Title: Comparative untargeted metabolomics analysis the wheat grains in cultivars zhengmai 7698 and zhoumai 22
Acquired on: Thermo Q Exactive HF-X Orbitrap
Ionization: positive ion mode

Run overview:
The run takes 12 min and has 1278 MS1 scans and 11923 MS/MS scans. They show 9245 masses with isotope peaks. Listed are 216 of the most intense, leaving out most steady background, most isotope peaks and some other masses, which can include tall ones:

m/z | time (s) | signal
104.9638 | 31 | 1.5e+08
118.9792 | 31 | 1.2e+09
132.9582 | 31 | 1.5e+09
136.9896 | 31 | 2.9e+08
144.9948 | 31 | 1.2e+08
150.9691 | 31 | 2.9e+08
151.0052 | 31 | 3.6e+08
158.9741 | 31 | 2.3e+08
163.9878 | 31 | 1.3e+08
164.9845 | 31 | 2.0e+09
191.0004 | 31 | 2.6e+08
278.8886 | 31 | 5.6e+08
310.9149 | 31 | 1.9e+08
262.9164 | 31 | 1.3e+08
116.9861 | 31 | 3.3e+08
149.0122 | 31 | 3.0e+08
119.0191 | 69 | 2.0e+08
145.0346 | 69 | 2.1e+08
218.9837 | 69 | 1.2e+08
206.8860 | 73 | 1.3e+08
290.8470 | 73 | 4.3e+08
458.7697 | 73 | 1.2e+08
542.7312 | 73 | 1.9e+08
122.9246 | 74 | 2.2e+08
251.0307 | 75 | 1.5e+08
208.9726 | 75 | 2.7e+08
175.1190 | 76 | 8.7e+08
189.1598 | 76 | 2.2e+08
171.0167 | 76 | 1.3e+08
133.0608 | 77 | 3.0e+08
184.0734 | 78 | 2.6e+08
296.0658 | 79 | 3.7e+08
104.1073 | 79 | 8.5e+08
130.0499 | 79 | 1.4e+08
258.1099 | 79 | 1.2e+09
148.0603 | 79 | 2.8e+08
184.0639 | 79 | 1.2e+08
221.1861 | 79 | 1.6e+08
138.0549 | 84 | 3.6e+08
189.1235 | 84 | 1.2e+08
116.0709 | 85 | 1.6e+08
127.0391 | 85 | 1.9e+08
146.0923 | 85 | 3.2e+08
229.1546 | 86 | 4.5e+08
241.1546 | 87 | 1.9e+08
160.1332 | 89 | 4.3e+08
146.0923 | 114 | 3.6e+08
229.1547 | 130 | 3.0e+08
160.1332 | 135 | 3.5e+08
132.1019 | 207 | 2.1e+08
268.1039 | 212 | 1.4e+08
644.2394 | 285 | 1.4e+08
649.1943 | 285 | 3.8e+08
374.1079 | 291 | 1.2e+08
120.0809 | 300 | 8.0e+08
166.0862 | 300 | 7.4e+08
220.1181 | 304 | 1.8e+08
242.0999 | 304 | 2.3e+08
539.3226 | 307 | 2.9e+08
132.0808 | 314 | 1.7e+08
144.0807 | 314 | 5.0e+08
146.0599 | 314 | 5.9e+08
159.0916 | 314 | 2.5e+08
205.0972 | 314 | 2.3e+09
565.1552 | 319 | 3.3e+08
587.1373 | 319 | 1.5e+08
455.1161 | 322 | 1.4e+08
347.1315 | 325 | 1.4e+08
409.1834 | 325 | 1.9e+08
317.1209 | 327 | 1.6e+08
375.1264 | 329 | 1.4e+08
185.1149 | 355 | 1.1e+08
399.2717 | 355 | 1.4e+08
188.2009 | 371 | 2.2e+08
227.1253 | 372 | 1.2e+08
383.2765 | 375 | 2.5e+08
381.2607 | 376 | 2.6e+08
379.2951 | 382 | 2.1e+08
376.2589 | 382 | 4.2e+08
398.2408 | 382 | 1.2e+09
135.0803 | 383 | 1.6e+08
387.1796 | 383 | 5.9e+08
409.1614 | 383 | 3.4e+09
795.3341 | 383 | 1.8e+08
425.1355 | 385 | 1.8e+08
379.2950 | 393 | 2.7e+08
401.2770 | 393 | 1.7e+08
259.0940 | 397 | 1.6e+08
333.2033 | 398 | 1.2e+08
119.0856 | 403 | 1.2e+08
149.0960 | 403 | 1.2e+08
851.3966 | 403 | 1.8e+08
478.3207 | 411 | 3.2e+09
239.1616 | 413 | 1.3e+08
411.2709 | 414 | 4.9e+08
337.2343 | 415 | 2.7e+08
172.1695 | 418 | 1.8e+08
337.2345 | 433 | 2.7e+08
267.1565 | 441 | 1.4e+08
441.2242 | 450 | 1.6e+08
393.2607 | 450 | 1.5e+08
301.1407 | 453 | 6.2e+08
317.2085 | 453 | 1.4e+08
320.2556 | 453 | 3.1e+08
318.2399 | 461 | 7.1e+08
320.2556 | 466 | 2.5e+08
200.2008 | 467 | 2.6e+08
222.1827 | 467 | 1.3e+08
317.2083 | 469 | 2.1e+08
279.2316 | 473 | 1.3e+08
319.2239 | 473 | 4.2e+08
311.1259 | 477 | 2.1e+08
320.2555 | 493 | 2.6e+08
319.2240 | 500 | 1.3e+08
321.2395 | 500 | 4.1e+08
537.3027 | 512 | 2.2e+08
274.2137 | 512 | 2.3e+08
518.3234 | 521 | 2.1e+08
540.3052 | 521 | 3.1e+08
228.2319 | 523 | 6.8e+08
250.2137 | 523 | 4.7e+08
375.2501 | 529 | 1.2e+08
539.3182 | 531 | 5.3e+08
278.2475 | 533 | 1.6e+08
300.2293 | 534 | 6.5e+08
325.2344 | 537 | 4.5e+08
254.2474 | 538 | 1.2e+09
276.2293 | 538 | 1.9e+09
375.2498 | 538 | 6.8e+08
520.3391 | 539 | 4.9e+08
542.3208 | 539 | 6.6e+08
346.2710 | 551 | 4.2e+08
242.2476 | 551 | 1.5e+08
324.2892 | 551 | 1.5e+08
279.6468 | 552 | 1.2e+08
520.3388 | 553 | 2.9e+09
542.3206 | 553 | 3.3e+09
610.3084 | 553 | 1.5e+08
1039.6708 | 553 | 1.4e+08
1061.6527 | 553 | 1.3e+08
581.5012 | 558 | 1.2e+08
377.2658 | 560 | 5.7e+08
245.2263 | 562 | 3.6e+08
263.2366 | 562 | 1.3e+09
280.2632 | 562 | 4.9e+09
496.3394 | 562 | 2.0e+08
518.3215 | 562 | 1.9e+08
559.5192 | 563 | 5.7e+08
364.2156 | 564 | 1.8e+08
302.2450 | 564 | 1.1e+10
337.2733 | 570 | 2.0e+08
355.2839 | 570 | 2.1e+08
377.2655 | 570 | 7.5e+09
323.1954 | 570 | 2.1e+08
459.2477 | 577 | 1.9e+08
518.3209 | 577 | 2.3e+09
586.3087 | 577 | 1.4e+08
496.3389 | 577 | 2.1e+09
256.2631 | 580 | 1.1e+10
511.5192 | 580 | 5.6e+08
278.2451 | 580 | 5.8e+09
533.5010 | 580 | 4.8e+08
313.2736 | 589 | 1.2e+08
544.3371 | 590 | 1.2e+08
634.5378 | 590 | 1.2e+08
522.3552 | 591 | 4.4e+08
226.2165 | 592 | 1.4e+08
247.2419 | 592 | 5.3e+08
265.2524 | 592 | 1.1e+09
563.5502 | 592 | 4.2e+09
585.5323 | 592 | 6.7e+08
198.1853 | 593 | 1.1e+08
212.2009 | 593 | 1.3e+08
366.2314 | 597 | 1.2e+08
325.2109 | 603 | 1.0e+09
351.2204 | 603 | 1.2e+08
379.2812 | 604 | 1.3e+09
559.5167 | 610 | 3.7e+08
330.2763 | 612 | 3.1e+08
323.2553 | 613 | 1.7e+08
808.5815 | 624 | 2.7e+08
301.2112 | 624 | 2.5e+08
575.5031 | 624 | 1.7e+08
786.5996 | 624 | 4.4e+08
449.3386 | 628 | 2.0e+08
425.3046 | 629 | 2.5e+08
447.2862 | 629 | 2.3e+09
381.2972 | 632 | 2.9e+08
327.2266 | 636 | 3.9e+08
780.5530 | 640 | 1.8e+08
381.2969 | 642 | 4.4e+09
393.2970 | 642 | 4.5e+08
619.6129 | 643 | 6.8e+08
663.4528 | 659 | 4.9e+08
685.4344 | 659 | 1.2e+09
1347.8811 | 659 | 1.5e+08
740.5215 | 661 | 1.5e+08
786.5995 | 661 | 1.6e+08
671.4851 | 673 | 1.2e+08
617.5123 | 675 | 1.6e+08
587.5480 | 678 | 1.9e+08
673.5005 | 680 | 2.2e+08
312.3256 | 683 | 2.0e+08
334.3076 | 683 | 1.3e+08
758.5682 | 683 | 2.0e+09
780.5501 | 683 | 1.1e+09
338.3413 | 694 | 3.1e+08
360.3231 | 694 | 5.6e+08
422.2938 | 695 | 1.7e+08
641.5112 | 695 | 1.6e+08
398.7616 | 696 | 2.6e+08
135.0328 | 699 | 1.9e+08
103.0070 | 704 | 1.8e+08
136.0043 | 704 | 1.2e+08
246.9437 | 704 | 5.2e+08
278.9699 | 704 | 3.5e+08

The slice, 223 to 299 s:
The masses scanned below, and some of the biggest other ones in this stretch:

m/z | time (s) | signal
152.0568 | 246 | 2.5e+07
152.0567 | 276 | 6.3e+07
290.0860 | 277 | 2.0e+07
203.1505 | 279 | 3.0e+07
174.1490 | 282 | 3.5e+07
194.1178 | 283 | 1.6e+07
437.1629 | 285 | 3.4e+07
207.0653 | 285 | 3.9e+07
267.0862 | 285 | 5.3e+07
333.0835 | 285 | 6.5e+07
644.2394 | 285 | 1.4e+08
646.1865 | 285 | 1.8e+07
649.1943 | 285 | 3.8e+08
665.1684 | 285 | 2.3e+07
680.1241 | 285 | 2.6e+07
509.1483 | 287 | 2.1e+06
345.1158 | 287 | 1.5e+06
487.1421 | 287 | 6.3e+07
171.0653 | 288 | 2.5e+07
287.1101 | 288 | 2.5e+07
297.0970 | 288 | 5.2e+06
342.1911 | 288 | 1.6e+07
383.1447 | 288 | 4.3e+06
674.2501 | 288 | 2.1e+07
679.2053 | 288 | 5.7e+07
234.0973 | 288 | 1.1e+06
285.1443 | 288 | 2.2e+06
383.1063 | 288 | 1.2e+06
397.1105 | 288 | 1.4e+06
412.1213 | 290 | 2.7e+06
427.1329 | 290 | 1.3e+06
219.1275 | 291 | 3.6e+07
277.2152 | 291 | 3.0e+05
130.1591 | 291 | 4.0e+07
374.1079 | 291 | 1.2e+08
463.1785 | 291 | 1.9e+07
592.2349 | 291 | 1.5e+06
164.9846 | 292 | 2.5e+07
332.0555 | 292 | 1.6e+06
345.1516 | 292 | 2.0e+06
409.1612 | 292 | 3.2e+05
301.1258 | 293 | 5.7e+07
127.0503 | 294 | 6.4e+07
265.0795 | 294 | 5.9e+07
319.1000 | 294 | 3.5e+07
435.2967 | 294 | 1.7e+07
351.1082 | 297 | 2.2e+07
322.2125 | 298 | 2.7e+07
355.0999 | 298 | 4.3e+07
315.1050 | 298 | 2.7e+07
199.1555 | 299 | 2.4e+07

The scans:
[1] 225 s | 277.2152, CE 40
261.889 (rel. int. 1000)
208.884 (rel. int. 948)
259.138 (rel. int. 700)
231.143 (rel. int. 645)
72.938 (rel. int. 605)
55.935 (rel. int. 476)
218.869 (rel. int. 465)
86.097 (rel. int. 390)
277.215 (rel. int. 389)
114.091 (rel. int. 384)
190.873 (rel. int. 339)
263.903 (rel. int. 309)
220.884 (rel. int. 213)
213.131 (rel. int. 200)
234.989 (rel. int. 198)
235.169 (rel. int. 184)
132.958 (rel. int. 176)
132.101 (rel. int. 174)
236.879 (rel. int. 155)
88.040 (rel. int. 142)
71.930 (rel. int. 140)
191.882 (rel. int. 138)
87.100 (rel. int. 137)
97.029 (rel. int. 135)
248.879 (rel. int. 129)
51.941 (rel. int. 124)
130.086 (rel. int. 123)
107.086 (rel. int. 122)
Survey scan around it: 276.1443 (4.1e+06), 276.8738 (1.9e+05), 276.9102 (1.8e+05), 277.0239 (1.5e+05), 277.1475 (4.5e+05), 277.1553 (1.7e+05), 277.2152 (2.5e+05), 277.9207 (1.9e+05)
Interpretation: Likely inorganic or metal-containing ion. This scan alone may not settle the call. Estimated probability 0.78. The spectrum may be mixed.

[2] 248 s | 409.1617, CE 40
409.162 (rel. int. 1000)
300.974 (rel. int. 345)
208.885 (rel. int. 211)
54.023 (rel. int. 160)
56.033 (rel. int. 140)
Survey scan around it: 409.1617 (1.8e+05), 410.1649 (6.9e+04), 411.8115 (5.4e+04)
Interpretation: Best ion formula, uncertain: C22H26NaO6+. Another ion of the same compound would help confirm this.

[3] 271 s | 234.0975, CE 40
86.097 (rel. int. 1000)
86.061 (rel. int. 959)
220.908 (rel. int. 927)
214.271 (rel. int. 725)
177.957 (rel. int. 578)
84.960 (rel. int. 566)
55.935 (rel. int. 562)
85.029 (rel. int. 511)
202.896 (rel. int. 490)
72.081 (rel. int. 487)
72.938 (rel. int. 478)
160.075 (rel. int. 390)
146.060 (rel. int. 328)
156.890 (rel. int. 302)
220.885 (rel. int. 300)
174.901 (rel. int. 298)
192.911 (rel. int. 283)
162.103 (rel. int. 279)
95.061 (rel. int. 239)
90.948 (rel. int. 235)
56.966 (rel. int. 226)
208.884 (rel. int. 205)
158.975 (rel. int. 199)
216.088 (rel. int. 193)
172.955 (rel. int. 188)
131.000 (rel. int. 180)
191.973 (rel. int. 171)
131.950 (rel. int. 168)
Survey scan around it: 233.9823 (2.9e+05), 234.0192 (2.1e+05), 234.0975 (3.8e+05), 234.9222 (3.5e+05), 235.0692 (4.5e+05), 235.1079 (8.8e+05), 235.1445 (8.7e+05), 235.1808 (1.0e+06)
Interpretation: Best ion formula, uncertain: C9H16NO6+. This spectrum alone may not be enough to confirm it. Much of the strong signal is not assigned to this ion. The spectrum may be mixed.

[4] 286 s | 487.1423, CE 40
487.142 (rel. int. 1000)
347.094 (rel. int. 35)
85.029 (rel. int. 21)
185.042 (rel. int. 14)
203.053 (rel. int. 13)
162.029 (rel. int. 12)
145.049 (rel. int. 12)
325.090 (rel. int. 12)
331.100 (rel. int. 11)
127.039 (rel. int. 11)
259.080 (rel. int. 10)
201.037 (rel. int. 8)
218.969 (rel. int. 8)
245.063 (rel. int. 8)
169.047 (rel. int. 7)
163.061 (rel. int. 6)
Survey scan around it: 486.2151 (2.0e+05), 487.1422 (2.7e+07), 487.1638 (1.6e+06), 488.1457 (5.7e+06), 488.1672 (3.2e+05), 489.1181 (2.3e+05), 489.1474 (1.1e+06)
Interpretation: Ion C19H28NaO13+, likely [M+Na]+ of C19H28O13; structure open. Estimated probability 0.96.
Annotated peaks:
- 487.142 C19H28NaO13+ (precursor)
- 331.100 C12H20NaO9+ (C7H8O4 lost)
- 325.090 C13H18NaO8+ (C6H10O5 lost)
- 259.080 C9H16NaO7+
- 203.053 C6H12NaO6+
- 201.037 C6H10NaO6+
- 185.042 C6H10NaO5+
- 169.047 C6H10NaO4+
- 163.061 C6H11O5+
- 162.029 C7H7NaO3+•
- 145.049 C6H9O4+
- 127.039 C6H7O3+
- 85.029 C4H5O2+

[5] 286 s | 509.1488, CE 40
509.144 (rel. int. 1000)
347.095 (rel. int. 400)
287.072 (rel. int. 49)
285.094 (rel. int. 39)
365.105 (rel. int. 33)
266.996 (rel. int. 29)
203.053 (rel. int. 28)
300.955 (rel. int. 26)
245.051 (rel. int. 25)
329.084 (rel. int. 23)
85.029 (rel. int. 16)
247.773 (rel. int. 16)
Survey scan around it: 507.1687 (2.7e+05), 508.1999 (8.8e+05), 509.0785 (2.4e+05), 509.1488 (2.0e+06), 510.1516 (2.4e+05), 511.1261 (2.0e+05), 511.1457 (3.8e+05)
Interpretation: Candidate ion formulas, none certain: C19H26N4NaO11+, score 0.41.

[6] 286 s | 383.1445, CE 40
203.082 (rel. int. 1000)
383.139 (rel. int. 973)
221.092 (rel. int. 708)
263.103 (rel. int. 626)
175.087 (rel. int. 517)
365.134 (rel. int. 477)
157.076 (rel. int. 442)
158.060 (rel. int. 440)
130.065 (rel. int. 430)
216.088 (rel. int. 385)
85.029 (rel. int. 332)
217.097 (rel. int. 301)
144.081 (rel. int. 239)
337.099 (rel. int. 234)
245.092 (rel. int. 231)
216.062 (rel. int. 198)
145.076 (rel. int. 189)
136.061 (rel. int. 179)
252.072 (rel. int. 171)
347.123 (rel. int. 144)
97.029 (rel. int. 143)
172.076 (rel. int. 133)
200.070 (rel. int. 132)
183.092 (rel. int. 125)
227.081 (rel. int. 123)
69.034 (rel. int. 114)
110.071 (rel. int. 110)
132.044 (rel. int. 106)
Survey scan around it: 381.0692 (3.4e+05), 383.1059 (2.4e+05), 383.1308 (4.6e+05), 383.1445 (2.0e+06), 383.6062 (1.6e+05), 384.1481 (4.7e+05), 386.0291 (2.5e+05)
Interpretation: Precursor loses H2O to 365.134, 2 H2O to 347.123, C6H10O5 to 221.092, C6H12O6 to 203.082. Candidate ion formulas, none certain: C17H23N2O8+, score 0.88. If right, neutral C17H22N2O8, [M+H]+. Under C17H23N2O8+: fragments: 365.134 C17H21N2O7+, 347.123 C17H19N2O6+, 263.103 C13H15N2O4+, 252.072 C8H14NO8+, 245.092 C13H13N2O3+, 221.092 C11H13N2O3+, 217.097 C12H13N2O2+, 216.088 C9H14NO5+, 203.082 C11H11N2O2+, 200.070 C12H10NO2+, 183.092 C12H11N2+, 175.087 C10H11N2O+, 172.076 C11H10NO+, 158.060 C10H8NO+, 157.076 C10H9N2+, 145.076 C9H9N2+, 144.081 C10H10N+, 136.061 C4H10NO4+, 132.044 C8H6NO+, 130.065 C9H8N+, 97.029 C5H5O2+, 85.029 C4H5O2+, 69.034 C4H5O+.

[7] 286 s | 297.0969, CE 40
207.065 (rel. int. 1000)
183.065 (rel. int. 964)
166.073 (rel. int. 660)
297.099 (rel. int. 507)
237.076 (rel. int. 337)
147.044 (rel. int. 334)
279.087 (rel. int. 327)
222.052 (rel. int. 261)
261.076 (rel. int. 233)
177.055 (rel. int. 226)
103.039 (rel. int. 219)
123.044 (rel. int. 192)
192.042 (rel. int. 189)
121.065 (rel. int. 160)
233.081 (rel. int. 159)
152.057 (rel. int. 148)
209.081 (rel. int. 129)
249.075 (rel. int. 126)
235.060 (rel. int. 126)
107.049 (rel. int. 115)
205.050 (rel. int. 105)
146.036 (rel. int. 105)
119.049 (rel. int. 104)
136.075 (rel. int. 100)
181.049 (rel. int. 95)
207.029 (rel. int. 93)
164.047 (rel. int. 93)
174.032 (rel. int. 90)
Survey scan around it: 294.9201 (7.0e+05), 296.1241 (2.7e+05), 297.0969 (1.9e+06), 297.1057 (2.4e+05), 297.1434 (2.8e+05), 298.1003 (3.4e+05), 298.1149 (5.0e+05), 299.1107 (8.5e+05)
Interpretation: Best ion formula, uncertain: C14H17O7+. Estimated probability 0.81.
Annotated peaks:
- 297.099 C14H17O7+ (precursor)
- 279.087 C14H15O6+ (H2O lost)
- 261.076 C14H13O5+ (2 H2O lost)
- 249.075 C13H13O5+ (CH4O2 lost)
- 237.076 C12H13O5+ (C2H4O2 lost)
- 235.060 C12H11O5+ (C2H6O2 lost)
- 233.081 C13H13O4+ (CH2O2 + H2O lost)
- 222.052 C11H10O5+•
- 209.081 C11H13O4+ (C3H4O3 lost)
- 207.065 C11H11O4+ (C3H6O3 lost)
- 207.029 C10H7O5+ (C4H10O2 lost)
- 205.050 C11H9O4+ (C3H8O3 lost)
- 192.042 C10H8O4+•
- 183.065 C9H11O4+ (C5H6O3 lost)
- 181.049 C9H9O4+ (C5H8O3 lost)
- 177.055 C10H9O3+ (C4H8O4 lost)
- 147.044 C9H7O2+ (C5H10O5 lost)
- 146.036 C9H6O2+•
- 123.044 C7H7O2+ (C7H10O5 lost)
- 121.065 C8H9O+ (C6H8O6 lost)
- 119.049 C8H7O+ (C6H10O6 lost)
- 107.049 C7H7O+ (C7H10O6 lost)
- 103.039 C4H7O3+ (C10H10O4 lost)

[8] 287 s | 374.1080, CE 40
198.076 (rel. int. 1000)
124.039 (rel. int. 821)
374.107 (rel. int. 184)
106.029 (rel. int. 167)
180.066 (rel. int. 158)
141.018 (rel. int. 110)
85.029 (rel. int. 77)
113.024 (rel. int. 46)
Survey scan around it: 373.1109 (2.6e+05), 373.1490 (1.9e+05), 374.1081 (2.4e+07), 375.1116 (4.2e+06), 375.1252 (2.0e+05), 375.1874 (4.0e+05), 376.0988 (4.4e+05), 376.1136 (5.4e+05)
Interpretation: Composition C15H20NO10+; not identified further. Estimated probability 1.00. Likely class: Organooxygen compounds.
Annotated peaks:
- 374.107 C15H20NO10+ (precursor)
- 198.076 C9H12NO4+ (C6H8O6 lost)
- 180.066 C9H10NO3+ (C6H10O7 lost)
- 141.018 C6H5O4+
- 124.039 C6H6NO2+
- 113.024 C5H5O3+
- 106.029 C6H4NO+
- 85.029 C4H5O2+

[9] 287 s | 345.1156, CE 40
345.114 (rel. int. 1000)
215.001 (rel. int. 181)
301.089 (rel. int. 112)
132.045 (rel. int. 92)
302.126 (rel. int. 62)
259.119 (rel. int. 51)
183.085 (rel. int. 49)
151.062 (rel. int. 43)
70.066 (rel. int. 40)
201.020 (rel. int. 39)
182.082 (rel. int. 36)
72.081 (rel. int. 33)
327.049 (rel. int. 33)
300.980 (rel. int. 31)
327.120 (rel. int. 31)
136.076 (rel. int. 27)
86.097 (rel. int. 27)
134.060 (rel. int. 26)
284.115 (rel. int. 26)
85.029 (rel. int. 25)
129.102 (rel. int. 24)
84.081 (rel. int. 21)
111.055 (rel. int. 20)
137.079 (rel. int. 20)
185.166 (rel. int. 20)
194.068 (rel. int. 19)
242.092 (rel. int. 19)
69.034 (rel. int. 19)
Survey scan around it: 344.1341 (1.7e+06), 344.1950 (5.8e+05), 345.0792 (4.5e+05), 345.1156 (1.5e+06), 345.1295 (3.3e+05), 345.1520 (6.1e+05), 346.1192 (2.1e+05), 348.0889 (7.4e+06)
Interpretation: Small ions: 151.062 C6H7N4O+, 111.055 C5H7N2O+, 86.097 C5H12N+, 85.029 C4H5O2+, 84.081 C5H10N+, 72.081 C4H10N+, 70.066 C4H8N+, 69.034 C4H5O+.

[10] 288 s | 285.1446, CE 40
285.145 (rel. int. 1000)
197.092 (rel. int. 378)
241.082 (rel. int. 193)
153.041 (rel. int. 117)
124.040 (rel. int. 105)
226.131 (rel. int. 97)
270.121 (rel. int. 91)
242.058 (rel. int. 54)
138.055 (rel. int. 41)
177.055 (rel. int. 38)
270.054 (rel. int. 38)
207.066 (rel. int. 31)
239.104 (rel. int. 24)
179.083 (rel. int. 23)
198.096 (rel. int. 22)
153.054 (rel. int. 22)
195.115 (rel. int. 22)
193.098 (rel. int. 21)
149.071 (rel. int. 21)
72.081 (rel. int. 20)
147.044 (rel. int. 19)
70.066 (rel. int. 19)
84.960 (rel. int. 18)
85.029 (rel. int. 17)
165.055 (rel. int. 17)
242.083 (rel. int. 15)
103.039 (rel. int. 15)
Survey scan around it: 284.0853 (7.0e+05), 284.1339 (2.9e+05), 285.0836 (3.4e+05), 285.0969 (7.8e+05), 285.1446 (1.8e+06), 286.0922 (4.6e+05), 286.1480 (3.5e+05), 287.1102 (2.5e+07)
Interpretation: Likely Palythene, CC=CNC1=C(OC)C(=NCC(=O)O)CC(O)(CO)C1 (C13H20N2O5, [M+H]+). Estimated probability 0.77.
Annotated peaks:
- 285.145 C13H21N2O5+ (precursor)
- 270.121 C12H18N2O5+•
- 241.082 C10H13N2O5+ (C3H8 lost)
- 239.104 C11H15N2O4+ (C2H6O lost)
- 226.131 C11H18N2O3+•
- 207.066 C11H11O4+
- 197.092 C9H13N2O3+ (C4H8O2 lost)
- 193.098 C10H13N2O2+ (C3H8O3 lost)
- 177.055 C10H9O3+
- 165.055 C9H9O3+ (C4H12N2O2 lost)
- 153.054 C8H9O3+ (C5H12N2O2 lost)
- 149.071 C8H9N2O+ (C5H12O4 lost)
- 147.044 C9H7O2+
- 138.055 C7H8NO2+ (C6H13NO3 lost)
- 124.040 C6H6NO2+ (C7H15NO3 lost)
- 103.039 C4H7O3+ (C9H14N2O2 lost)
- 85.029 C4H5O2+
- 72.081 C4H10N+
- 70.066 C4H8N+
Chance of each structure for C13H20N2O5 [M+H]+:
- Palythene, CC=CNC1=C(OC)C(=NCC(=O)O)CC(O)(CO)C1 (77%)
- other (23%)

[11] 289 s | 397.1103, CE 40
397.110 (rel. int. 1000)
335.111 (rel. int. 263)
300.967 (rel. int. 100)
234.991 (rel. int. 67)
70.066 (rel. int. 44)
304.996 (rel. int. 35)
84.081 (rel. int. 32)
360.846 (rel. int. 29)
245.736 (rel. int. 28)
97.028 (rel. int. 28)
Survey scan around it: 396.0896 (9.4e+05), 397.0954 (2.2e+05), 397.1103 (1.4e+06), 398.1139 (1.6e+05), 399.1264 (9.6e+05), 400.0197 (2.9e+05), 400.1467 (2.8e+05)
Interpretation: Small ions: 84.081 C5H10N+, 70.066 C4H8N+.

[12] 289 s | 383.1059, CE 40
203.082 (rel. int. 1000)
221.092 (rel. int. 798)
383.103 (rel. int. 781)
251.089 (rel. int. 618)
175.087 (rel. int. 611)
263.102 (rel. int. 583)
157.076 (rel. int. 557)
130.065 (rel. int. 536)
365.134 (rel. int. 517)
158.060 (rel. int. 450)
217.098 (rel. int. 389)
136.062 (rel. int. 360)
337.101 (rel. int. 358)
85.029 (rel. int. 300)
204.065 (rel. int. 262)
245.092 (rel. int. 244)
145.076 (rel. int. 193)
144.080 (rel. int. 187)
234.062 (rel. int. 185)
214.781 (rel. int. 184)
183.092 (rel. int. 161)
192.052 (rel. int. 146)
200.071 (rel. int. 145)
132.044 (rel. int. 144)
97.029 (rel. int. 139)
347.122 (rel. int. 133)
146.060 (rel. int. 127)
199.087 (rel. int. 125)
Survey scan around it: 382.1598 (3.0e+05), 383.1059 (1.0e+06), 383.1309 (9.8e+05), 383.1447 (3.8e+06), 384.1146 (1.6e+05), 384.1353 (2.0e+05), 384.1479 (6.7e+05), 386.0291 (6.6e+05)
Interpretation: Precursor loses CH2O2 to 337.101. Small ions: 157.076 C10H9N2+, 145.076 C9H9N2+, 130.065 C9H8N+, 97.029 C5H5O2+, 85.029 C4H5O2+. Candidate ion formulas, none certain: C14H20N2NaO9+, score 0.16. The spectrum may be mixed.

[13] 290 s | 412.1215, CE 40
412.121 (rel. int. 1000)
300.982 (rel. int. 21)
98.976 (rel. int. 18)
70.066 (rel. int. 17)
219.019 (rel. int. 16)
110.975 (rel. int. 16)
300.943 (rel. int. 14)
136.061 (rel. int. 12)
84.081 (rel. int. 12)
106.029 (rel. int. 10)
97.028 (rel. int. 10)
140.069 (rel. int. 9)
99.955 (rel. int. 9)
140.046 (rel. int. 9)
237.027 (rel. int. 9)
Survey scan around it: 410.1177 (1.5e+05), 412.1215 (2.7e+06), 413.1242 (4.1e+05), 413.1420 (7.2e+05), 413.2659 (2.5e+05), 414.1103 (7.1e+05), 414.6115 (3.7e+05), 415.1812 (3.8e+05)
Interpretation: Composition C16H23NNaO10+; not identified further. Another ion of the same compound would help confirm this.

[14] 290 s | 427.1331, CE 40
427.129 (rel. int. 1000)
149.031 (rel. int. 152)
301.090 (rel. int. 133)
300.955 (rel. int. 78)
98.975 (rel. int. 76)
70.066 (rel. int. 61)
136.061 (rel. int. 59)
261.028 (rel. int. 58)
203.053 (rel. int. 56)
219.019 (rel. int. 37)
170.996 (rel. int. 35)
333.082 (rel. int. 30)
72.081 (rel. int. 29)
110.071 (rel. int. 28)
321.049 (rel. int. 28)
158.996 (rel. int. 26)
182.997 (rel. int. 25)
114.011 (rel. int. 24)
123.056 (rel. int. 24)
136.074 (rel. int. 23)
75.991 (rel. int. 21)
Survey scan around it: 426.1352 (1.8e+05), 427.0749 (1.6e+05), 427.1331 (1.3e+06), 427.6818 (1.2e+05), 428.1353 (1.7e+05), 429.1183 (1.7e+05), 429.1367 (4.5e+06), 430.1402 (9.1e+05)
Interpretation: Small ions: 123.056 C6H7N2O+, 110.071 C5H8N3+, 72.081 C4H10N+, 70.066 C4H8N+.

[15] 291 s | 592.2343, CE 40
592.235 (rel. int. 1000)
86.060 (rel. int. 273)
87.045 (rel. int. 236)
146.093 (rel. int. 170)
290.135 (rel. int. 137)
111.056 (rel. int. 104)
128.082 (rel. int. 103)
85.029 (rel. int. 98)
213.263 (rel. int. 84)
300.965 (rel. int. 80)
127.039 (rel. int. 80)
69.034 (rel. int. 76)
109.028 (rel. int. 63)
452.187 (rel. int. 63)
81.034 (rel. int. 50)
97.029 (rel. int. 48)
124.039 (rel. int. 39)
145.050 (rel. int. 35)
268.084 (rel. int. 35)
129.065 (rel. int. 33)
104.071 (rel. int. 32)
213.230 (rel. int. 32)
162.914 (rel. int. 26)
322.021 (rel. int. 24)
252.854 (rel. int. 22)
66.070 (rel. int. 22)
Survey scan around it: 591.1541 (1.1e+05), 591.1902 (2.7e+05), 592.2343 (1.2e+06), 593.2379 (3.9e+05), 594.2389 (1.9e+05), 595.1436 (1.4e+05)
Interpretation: Ion C24H38N3O14+, likely [M+H]+ of C24H37N3O14; structure open. Estimated probability 0.89.
Annotated peaks:
- 592.235 C24H38N3O14+ (precursor)
- 322.021 C13H8NO9+
- 290.135 C11H20N3O6+
- 268.084 C12H14NO6+
- 146.093 C5H12N3O2+
- 145.050 C6H9O4+
- 129.065 C5H9N2O2+
- 128.082 C5H10N3O+
- 127.039 C6H7O3+
- 124.039 C6H6NO2+
- 111.056 C5H7N2O+
- 109.028 C6H5O2+
- 104.071 C4H10NO2+
- 97.029 C5H5O2+
- 87.045 C4H7O2+
- 86.060 C4H8NO+
- 85.029 C4H5O2+
- 81.034 C5H5O+
- 69.034 C4H5O+

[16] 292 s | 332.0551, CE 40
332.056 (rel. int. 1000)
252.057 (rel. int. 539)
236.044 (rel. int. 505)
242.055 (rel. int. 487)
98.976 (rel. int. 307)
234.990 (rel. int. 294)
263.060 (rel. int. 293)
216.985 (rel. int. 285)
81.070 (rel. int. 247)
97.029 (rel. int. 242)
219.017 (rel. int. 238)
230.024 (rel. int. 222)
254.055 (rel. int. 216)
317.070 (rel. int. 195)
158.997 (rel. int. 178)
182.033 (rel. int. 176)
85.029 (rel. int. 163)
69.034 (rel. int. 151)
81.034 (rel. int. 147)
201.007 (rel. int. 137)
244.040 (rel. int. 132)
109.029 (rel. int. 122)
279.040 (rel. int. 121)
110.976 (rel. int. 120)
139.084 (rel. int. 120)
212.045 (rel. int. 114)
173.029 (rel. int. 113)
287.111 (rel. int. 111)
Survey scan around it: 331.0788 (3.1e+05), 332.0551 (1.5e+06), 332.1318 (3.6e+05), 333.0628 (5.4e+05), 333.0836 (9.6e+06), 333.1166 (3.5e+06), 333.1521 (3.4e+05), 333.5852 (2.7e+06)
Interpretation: Small ions: 109.029 C6H5O2+, 97.029 C5H5O2+, 85.029 C4H5O2+, 81.070 C6H9+, 81.034 C5H5O+, 69.034 C4H5O+.

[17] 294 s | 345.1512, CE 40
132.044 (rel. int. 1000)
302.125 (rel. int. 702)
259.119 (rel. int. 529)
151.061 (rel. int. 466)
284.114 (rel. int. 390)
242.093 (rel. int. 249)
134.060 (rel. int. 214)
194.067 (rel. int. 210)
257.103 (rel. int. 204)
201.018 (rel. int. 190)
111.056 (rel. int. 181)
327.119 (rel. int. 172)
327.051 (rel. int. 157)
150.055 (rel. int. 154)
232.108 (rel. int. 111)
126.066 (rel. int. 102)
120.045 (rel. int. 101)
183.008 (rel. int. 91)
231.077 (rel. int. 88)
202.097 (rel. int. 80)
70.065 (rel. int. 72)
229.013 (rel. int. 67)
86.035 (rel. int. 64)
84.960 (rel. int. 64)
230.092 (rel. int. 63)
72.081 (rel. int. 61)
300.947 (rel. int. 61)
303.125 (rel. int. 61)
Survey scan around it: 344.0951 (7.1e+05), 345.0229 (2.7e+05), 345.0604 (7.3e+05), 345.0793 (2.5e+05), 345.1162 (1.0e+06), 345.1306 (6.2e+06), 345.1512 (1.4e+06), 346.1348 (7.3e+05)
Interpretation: Small ions: 126.066 C5H8N3O+, 111.056 C5H7N2O+, 72.081 C4H10N+, 70.065 C4H8N+. The spectrum may be mixed.

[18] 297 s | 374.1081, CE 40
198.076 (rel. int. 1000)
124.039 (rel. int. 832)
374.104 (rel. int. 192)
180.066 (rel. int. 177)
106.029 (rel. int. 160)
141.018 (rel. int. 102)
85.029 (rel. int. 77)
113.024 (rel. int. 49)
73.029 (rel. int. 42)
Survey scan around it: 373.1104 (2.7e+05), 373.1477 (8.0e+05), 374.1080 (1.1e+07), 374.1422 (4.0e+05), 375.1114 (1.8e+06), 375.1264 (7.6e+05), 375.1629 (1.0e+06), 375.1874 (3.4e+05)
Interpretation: Composition C15H20NO10+; not identified further. Estimated probability 1.00. Likely class: Organooxygen compounds.
Annotated peaks:
- 198.076 C9H12NO4+ (C6H8O6 lost)
- 180.066 C9H10NO3+ (C6H10O7 lost)
- 141.018 C6H5O4+
- 124.039 C6H6NO2+
- 113.024 C5H5O3+
- 106.029 C6H4NO+
- 85.029 C4H5O2+
- 73.029 C3H5O2+

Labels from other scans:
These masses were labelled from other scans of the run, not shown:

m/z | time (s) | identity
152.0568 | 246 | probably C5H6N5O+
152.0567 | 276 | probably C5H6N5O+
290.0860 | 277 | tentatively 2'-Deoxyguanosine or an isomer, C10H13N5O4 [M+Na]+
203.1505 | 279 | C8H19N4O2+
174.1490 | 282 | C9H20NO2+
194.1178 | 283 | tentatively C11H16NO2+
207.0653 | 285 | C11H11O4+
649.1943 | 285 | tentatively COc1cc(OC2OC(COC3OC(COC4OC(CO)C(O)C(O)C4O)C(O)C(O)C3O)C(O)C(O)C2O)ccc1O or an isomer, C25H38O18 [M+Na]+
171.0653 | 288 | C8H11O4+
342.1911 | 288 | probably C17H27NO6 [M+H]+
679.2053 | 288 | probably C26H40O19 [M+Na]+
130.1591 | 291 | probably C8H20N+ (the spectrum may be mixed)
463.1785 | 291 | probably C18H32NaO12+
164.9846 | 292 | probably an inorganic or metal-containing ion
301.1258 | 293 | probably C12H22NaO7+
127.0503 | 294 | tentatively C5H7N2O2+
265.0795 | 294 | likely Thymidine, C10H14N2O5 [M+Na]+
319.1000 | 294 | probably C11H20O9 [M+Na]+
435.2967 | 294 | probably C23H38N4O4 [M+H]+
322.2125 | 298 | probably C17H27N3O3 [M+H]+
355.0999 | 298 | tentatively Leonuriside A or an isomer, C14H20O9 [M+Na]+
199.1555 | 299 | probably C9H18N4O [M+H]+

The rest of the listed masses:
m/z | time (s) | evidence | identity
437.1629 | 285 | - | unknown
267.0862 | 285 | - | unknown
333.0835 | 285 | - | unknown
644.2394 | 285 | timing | probably [M+NH4]+ of the molecule that gives 649.1943 (C25H38O18)
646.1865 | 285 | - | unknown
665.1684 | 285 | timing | probably [M+K]+ of the molecule that gives 649.1943 (C25H38O18)
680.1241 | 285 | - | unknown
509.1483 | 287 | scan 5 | unknown
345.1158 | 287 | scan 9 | unknown
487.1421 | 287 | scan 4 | probably C19H28O13 [M+Na]+
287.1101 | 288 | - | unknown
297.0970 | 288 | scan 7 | tentatively C14H17O7+
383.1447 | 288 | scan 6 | unknown
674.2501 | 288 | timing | probably [M+NH4]+ of the molecule that gives 679.2053 (C26H40O19)
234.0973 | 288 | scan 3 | tentatively C9H16NO6+ (the spectrum may be mixed)
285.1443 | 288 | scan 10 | likely Palythene, C13H20N2O5 [M+H]+
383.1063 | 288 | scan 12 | unknown
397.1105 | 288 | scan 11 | unknown
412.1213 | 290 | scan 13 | probably C16H23NNaO10+
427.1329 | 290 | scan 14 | unknown
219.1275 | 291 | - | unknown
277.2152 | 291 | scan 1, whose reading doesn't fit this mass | unknown
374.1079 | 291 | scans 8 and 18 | C15H20NO10+
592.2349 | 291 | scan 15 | probably C24H37N3O14 [M+H]+
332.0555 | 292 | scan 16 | unknown
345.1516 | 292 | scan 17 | unknown
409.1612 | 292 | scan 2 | tentatively C22H26NaO6+
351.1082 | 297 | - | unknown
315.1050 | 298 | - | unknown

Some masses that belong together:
- At 285 s, 3 masses probably come from one molecule, tentatively COc1cc(OC2OC(COC3OC(COC4OC(CO)C(O)C(O)C4O)C(O)C(O)C3O)C(O)C(O)C2O)ccc1O or an isomer (C25H38O18): 649.1943 [M+Na]+, 644.2394 [M+NH4]+ and 665.1684 [M+K]+.
- At 288 s, 2 masses probably come from one molecule, C26H40O19: 679.2053 [M+Na]+ and 674.2501 [M+NH4]+.